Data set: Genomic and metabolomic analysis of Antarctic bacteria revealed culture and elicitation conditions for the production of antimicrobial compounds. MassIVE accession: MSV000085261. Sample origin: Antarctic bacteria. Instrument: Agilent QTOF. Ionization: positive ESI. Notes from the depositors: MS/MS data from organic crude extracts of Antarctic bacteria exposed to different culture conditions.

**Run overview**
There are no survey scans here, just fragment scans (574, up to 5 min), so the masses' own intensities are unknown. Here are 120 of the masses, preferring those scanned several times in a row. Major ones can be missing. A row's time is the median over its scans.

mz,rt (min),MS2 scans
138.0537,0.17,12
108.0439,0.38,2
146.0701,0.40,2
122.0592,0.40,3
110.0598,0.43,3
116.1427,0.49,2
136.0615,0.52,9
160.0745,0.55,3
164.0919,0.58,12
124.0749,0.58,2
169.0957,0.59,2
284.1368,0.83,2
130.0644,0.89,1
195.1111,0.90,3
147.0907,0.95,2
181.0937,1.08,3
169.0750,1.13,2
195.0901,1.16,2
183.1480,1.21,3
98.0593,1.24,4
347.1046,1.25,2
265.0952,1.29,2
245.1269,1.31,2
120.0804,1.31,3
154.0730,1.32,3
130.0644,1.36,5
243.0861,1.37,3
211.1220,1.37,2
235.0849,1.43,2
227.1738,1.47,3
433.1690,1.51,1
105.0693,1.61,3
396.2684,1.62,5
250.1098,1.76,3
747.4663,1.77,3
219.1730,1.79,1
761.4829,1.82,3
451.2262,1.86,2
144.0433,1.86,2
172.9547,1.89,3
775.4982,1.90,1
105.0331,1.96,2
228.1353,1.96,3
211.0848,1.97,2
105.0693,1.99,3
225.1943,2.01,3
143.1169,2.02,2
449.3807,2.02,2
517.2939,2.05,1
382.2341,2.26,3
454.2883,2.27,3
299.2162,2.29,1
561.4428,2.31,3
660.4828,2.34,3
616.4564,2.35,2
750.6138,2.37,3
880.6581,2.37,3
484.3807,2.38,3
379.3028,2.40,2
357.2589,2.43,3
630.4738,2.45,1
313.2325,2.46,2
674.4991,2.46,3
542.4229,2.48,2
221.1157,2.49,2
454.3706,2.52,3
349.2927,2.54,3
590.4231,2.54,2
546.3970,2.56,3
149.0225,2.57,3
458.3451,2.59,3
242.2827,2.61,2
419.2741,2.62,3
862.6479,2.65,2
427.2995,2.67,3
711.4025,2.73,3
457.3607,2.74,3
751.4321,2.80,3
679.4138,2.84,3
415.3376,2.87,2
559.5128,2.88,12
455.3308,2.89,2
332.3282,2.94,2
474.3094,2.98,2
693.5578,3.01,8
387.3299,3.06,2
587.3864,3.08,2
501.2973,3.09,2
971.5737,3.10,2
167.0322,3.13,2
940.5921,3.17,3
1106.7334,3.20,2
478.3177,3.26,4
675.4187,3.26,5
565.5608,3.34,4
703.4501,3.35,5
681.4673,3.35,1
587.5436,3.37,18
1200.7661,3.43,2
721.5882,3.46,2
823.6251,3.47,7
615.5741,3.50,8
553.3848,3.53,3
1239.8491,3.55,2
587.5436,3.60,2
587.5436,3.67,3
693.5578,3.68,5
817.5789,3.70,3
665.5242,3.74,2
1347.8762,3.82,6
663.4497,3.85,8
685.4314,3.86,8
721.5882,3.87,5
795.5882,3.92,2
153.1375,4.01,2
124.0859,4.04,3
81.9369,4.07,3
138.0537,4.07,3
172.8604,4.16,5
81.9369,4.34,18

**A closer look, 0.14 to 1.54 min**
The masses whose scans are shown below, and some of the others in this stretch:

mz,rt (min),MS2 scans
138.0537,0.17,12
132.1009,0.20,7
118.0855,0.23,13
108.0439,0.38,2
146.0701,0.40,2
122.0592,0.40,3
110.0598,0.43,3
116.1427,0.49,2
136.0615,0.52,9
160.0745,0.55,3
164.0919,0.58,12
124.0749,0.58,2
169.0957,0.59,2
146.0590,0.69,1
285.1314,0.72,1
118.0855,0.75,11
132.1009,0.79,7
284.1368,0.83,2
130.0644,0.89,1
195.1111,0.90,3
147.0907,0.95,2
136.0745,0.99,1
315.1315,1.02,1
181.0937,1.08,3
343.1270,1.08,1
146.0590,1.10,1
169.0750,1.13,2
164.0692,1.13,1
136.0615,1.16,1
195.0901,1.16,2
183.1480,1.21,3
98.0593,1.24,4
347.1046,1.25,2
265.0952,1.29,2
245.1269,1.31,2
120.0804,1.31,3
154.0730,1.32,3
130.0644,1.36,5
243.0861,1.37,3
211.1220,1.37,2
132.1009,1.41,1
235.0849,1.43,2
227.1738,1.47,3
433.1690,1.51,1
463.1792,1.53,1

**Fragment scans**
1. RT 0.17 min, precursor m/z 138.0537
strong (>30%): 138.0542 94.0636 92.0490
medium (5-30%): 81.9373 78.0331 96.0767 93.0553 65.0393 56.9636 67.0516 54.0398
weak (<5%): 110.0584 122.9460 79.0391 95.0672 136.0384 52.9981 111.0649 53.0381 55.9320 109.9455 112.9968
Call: The ion is C7H8NO2+. Class: Pyridines and derivatives.
Peak assignments: 65.0393 = C5H5+ (C2H3NO2 lost) | 78.0331 = C5H4N+ (C2H4O2 lost) | 92.0490 = C6H6N+ (CH2O2 lost) | 94.0636 = C6H8N+ (CO2 lost) | 110.0584 = C6H8NO+ (CO lost) | 138.0542 = C7H8NO2+ (precursor)

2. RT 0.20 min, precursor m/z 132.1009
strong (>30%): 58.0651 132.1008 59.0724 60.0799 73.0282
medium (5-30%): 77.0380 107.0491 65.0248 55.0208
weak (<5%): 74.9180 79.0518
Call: Likely formula C6H13NO2 ([M+H]+, ion C6H14NO2+).
Peak assignments: 58.0651 = C3H8N+ (C3H6O2 lost) | 60.0799 = C3H10N+ (C3H4O2 lost) | 73.0282 = C3H5O2+ (C3H9N lost) | 132.1008 = C6H14NO2+ (precursor)
Chance of each structure for C6H13NO2 [M+H]+: Beta-alanine betaine, C[N+](C)(C)CCC(=O)[O-], p=56% | other, p=44%

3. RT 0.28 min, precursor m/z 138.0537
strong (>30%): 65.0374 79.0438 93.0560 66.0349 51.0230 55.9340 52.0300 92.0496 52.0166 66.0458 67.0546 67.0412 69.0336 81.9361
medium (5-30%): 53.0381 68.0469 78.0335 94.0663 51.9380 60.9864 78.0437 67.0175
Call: The ion is C7H8NO2+. Class: Pyridines and derivatives.
Peak assignments: 51.0230 = C4H3+ (C3H5NO2 lost) | 52.0166 = C3H2N+ (C4H6O2 lost) | 53.0381 = C4H5+ (C3H3NO2 lost) | 65.0374 = C5H5+ (C2H3NO2 lost) | 66.0349 = C4H4N+ (C3H4O2 lost) | 67.0175 = C4H3O+ (C3H5NO lost) | 67.0546 = C5H7+ (C2HNO2 lost) | 69.0336 = C4H5O+ (C3H3NO lost) | 78.0335 = C5H4N+ (C2H4O2 lost) | 92.0496 = C6H6N+ (CH2O2 lost) | 94.0663 = C6H8N+ (CO2 lost)

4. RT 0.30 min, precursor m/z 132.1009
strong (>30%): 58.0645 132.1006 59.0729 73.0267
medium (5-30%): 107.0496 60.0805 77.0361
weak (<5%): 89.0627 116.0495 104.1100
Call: Likely formula C6H13NO2 ([M+H]+, ion C6H14NO2+).
Peak assignments: 58.0645 = C3H8N+ (C3H6O2 lost) | 60.0805 = C3H10N+ (C3H4O2 lost) | 73.0267 = C3H5O2+ (C3H9N lost) | 132.1006 = C6H14NO2+ (precursor)
Chance of each structure for C6H13NO2 [M+H]+: Beta-alanine betaine, C[N+](C)(C)CCC(=O)[O-], p=56% | other, p=44%

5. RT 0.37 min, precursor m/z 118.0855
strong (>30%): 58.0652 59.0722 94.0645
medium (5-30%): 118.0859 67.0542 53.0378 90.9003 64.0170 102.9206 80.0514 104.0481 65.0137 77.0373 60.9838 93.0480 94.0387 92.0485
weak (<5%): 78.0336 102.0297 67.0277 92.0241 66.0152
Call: The ion is C5H12NO2+.
Peak assignments: 53.0378 = C4H5+ | 58.0652 = C3H8N+ (C2H4O2 lost) | 118.0859 = C5H12NO2+ (precursor)

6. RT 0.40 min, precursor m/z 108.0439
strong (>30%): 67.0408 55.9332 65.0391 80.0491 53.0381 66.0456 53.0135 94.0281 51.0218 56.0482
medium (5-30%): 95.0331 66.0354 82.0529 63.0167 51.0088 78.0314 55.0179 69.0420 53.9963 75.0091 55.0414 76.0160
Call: Likely formula C6H5NO ([M+H]+, ion C6H6NO+).
Peak assignments: 51.0218 = C4H3+ (C2H3NO lost) | 53.0381 = C4H5+ (C2HNO lost) | 53.9963 = C2NO+ (C4H6 lost) | 55.0179 = C3H3O+ (C3H3N lost) | 65.0391 = C5H5+ (HNCO lost) | 80.0491 = C5H6N+ (CO lost) | 94.0281 = C5H4NO+ (CH2 lost)
Chance of each structure for C6H5NO [M+H]+: Pyridine-3-carbaldehyde, O=Cc1cccnc1, p=21% | Nitrosobenzene, O=Nc1ccccc1, p=9% | 8-oxa-4-azabicyclo[5.1.0]octa-1(7),2,5-triene, c1cc2oc=2cc[nH]1, p=6% | other, p=64%

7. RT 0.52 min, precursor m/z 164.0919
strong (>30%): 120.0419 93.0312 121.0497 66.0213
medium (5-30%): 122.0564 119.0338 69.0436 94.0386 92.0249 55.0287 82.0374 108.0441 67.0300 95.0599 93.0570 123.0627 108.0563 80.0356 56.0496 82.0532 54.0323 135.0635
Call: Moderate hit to 6-dimethylaminopurine, [nH]1cnc2c(N(C)C)ncnc12; C7H9N5 as [M+H]+. The formula is firmer than the structure. Class: Imidazopyrimidines.
Peak assignments: 55.0287 = C2H3N2+ | 67.0300 = C3H3N2+ (C4H7N3 lost) | 69.0436 = C3H5N2+ (C4H5N3 lost) | 92.0249 = C4H2N3+ (C3H8N2 lost) | 94.0386 = C4H4N3+ (C3H6N2 lost) | 95.0599 = C5H7N2+ (C2H3N3 lost) | 108.0563 = C5H6N3+ (C2H4N2 lost) | 119.0338 = C5H3N4+ (C2H7N lost) | 121.0497 = C5H5N4+ (C2H5N lost)

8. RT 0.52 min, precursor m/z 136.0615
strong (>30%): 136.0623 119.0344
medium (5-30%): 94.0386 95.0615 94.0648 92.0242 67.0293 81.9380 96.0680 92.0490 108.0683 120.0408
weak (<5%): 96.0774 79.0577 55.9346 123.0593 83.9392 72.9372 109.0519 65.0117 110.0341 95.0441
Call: The ion is C5H6N5+. Class: Imidazopyrimidines.
Peak assignments: 67.0293 = C3H3N2+ (C2H3N3 lost) | 92.0242 = C4H2N3+ (CH4N2 lost) | 94.0386 = C4H4N3+ (CH2N2 lost) | 119.0344 = C5H3N4+ (NH3 lost) | 136.0623 = C5H6N5+ (precursor)

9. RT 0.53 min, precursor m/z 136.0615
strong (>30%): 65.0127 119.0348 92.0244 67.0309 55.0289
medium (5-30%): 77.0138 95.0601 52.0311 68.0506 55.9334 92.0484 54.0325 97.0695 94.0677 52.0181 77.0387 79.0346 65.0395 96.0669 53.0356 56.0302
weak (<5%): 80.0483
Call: C5H5N5, [M+H]+: Adenine or an isomer (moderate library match). c12nc[nH]c1ncnc2N. Compound class: Organoheterocyclic compounds > Imidazopyrimidines.
Peak assignments: 55.0289 = C2H3N2+ (C3H3N3 lost) | 65.0127 = C3HN2+ (C2H5N3 lost) | 77.0138 = C4HN2+ (CH5N3 lost) | 92.0244 = C4H2N3+ (CH4N2 lost) | 119.0348 = C5H3N4+ (NH3 lost)

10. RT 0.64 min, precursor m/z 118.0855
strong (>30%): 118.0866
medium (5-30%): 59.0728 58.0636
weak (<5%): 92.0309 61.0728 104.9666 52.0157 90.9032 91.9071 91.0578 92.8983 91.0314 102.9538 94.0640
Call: The ion is C5H12NO2+. Class: Carboxylic acids and derivatives.
Peak assignments: 58.0636 = C3H8N+ (C2H4O2 lost) | 118.0866 = C5H12NO2+ (precursor)

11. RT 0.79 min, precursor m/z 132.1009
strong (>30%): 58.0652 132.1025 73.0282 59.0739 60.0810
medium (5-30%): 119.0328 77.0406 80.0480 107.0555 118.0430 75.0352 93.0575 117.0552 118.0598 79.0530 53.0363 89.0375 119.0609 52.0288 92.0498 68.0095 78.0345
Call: The ion is C6H14NO2+.
Peak assignments: 58.0652 = C3H8N+ (C3H6O2 lost) | 60.0810 = C3H10N+ (C3H4O2 lost) | 73.0282 = C3H5O2+ (C3H9N lost) | 79.0530 = C6H7+ (2 H2O + NH3 lost) | 80.0480 = C5H6N+ | 132.1025 = C6H14NO2+ (precursor)
Chance of each structure: (2-hydroxy-3-oxopropyl)-trimethylazanium, C[N+](C)(C)CC(O)C=O as [M]+, p=18% | Beta-alanine betaine, C[N+](C)(C)CCC(=O)[O-] as [M+H]+, p=8% | other, p=74%

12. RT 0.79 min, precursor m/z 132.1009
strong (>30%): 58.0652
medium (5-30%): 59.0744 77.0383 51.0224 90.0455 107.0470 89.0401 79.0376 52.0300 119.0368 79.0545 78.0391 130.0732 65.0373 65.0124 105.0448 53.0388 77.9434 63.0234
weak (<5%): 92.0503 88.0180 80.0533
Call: The ion is C6H14NO2+.
Peak assignments: 51.0224 = C4H3+ | 53.0388 = C4H5+ | 58.0652 = C3H8N+ (C3H6O2 lost) | 63.0234 = C5H3+ | 65.0373 = C5H5+ | 79.0545 = C6H7+ (2 H2O + NH3 lost)

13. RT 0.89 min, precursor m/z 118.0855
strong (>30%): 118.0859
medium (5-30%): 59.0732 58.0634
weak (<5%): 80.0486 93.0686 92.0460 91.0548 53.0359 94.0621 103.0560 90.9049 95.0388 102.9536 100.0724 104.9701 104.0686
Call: The ion is C5H12NO2+. Class: Carboxylic acids and derivatives.
Peak assignments: 58.0634 = C3H8N+ (C2H4O2 lost) | 118.0859 = C5H12NO2+ (precursor)

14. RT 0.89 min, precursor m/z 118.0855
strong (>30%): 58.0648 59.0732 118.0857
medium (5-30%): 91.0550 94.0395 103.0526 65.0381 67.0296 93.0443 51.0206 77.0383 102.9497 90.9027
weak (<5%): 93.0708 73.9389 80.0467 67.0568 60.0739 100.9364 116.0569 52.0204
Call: The ion is C5H12NO2+. Class: Carboxylic acids and derivatives.
Peak assignments: 58.0648 = C3H8N+ (C2H4O2 lost) | 65.0381 = C5H5+ (2 H2O + NH3 lost) | 118.0857 = C5H12NO2+ (precursor)

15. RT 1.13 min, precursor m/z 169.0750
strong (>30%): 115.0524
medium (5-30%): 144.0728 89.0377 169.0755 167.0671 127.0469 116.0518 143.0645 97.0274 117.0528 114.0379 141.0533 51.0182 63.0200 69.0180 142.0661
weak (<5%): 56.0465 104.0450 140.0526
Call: Likely formula C11H8N2 ([M+H]+, ion C11H9N2+).
Peak assignments: 89.0377 = C7H5+ (C4H4N2 lost) | 115.0524 = C9H7+ (C2H2N2 lost) | 142.0661 = C10H8N+ (HCN lost) | 169.0755 = C11H9N2+ (precursor)

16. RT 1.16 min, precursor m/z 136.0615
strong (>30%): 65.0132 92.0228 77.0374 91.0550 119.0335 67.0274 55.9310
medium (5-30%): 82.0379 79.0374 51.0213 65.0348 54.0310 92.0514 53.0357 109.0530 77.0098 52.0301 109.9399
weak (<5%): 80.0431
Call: The ion is C5H6N5+.
Peak assignments: 65.0132 = C3HN2+ (C2H5N3 lost) | 67.0274 = C3H3N2+ (C2H3N3 lost) | 92.0228 = C4H2N3+ (CH4N2 lost) | 119.0335 = C5H3N4+ (NH3 lost)

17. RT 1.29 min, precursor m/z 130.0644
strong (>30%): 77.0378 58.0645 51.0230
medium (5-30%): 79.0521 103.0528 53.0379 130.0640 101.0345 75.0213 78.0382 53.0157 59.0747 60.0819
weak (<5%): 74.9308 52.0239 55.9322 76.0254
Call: The ion is C9H8N+.
Peak assignments: 51.0230 = C4H3+ (C5H5N lost) | 53.0379 = C4H5+ (C5H3N lost) | 77.0378 = C6H5+ (C3H3N lost) | 103.0528 = C8H7+ (HCN lost) | 130.0640 = C9H8N+ (precursor)

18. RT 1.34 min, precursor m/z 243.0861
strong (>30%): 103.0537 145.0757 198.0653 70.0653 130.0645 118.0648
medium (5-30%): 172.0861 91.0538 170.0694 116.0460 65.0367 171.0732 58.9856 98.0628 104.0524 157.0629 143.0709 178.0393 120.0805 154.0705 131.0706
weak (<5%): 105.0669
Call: Formula C12H10N4O2, ion [M+H]+. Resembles lumichrome (Cc1cc2nc3[nH]c(=O)[nH]c(=O)c3nc2cc1C) but not peak for peak; possibly an isomer.
Peak assignments: 91.0538 = C7H7+ | 103.0537 = C8H7+ | 116.0460 = C3H6N3O2+ | 118.0648 = C8H8N+ | 130.0645 = C9H8N+ | 145.0757 = C9H9N2+ (C3H2N2O2 lost) | 170.0694 = C10H8N3+ (C2H3NO2 lost) | 172.0861 = C10H10N3+ (C2HNO2 lost) | 198.0653 = C11H8N3O+ (CH3NO lost)

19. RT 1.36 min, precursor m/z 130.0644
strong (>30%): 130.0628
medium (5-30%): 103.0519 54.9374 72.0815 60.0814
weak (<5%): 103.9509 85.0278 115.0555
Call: Unassigned.

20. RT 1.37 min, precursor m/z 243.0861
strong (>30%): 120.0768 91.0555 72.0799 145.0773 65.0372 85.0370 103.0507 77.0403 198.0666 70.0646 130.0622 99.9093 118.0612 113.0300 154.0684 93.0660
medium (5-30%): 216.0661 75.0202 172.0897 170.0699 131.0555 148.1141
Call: Tentative composition C12H11N4O2+. This scan alone may not settle the call.

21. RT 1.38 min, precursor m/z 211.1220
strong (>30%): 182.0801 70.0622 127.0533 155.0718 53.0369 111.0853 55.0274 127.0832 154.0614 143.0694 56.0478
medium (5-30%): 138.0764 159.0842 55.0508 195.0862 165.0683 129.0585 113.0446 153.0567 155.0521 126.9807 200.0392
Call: The ion is C14H15N2+. This scan alone may not settle the call. Much of the strong signal is not assigned to this ion.

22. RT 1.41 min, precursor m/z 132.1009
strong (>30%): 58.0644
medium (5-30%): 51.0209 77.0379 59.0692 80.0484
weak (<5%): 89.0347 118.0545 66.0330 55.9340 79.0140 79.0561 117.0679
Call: The ion is C6H14NO2+. This scan alone may not settle the call.
Peak assignments: 58.0644 = C3H8N+ (C3H6O2 lost) | 80.0484 = C5H6N+

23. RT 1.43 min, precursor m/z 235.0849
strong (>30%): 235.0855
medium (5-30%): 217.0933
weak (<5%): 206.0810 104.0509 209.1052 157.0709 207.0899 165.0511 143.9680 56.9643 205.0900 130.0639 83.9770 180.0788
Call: The ion is C15H11N2O+. This scan alone may not settle the call.

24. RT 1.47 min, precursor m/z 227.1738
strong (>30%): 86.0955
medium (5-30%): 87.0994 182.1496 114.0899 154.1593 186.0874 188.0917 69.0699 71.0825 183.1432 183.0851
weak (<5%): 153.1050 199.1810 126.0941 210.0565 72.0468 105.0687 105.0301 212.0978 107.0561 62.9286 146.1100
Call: The ion is C12H23N2O2+. This scan alone may not settle the call.
Peak assignments: 69.0699 = C5H9+ | 86.0955 = C5H12N+ | 114.0899 = C6H12NO+ | 154.1593 = C10H20N+ (C2H3NO2 lost) | 199.1810 = C11H23N2O+ (CO lost)
Chance of each structure: Leucylleucine, CC(C)CC(N)C(=O)NC(CC(C)C)C(=O)O as [M+H-H2O]+, p=21% | Cyclo(L-leucyl-leucyl), CC(C)CC1NC(=O)C(CC(C)C)NC1=O as [M+H]+, p=5% | Cyclo-(Leu-Ile), CCC(C)C1N=C(O)C(CC(C)C)N=C1O as [M+H]+, p=5% | other, p=69%

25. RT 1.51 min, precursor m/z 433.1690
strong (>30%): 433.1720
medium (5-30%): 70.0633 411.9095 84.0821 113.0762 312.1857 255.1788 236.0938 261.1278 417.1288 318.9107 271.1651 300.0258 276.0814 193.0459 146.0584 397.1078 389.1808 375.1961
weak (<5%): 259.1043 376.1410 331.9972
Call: Precursor loses CO2 to 389.1808. By mass alone: 84.0821 C5H10N+, 70.0633 C4H8N+.

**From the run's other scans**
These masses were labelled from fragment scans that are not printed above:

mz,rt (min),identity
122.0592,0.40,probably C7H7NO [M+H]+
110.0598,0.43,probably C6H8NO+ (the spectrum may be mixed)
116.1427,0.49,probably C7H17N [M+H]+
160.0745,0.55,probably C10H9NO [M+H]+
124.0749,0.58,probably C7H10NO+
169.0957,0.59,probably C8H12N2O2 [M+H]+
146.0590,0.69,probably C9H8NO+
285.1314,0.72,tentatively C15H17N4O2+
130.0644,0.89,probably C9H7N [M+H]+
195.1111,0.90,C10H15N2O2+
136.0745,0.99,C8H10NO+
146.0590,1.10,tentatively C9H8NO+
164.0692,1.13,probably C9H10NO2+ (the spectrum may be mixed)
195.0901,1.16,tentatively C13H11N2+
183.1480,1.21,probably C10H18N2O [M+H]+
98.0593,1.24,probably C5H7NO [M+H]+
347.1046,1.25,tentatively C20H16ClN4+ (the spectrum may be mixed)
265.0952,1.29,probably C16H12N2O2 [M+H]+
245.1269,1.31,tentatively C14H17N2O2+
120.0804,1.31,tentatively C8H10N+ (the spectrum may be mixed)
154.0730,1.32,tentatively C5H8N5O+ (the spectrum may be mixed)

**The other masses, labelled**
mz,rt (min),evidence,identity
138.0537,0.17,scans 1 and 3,C7H8NO2+
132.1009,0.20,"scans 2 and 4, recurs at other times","probably C6H13NO2 [M+H]+ (perhaps background, or a peak's tail)"
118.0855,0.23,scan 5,C5H12NO2+
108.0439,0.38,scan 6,probably C6H5NO [M+H]+
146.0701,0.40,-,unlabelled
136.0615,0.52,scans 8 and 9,"tentatively Adenine or an isomer, C5H5N5 [M+H]+"
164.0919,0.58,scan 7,"tentatively 6-dimethylaminopurine or an isomer, C7H9N5 [M+H]+"
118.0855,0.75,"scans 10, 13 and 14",C5H12NO2+
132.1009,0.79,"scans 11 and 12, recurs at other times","C6H14NO2+ (perhaps background, or a peak's tail)"
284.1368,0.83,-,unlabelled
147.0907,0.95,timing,probably [M+NH4]+ of the molecule that gives 130.0644 (C9H7N)
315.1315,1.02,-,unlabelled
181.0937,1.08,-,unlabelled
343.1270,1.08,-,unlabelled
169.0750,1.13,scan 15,probably C11H8N2 [M+H]+
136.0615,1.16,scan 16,C5H6N5+
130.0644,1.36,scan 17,C9H8N+
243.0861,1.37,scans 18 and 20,"tentatively lumichrome or an isomer, C12H10N4O2 [M+H]+"
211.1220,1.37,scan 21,probably C14H15N2+ (the spectrum may be mixed)
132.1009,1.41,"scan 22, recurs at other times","probably C6H14NO2+ (perhaps background, or a peak's tail)"
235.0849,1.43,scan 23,probably C15H11N2O+
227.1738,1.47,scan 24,probably C12H23N2O2+
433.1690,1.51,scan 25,unlabelled
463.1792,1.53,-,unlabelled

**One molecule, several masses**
- At 0.89 min, 2 masses probably come from one molecule, C9H7N: 130.0644 [M+H]+ and 147.0907 [M+NH4]+.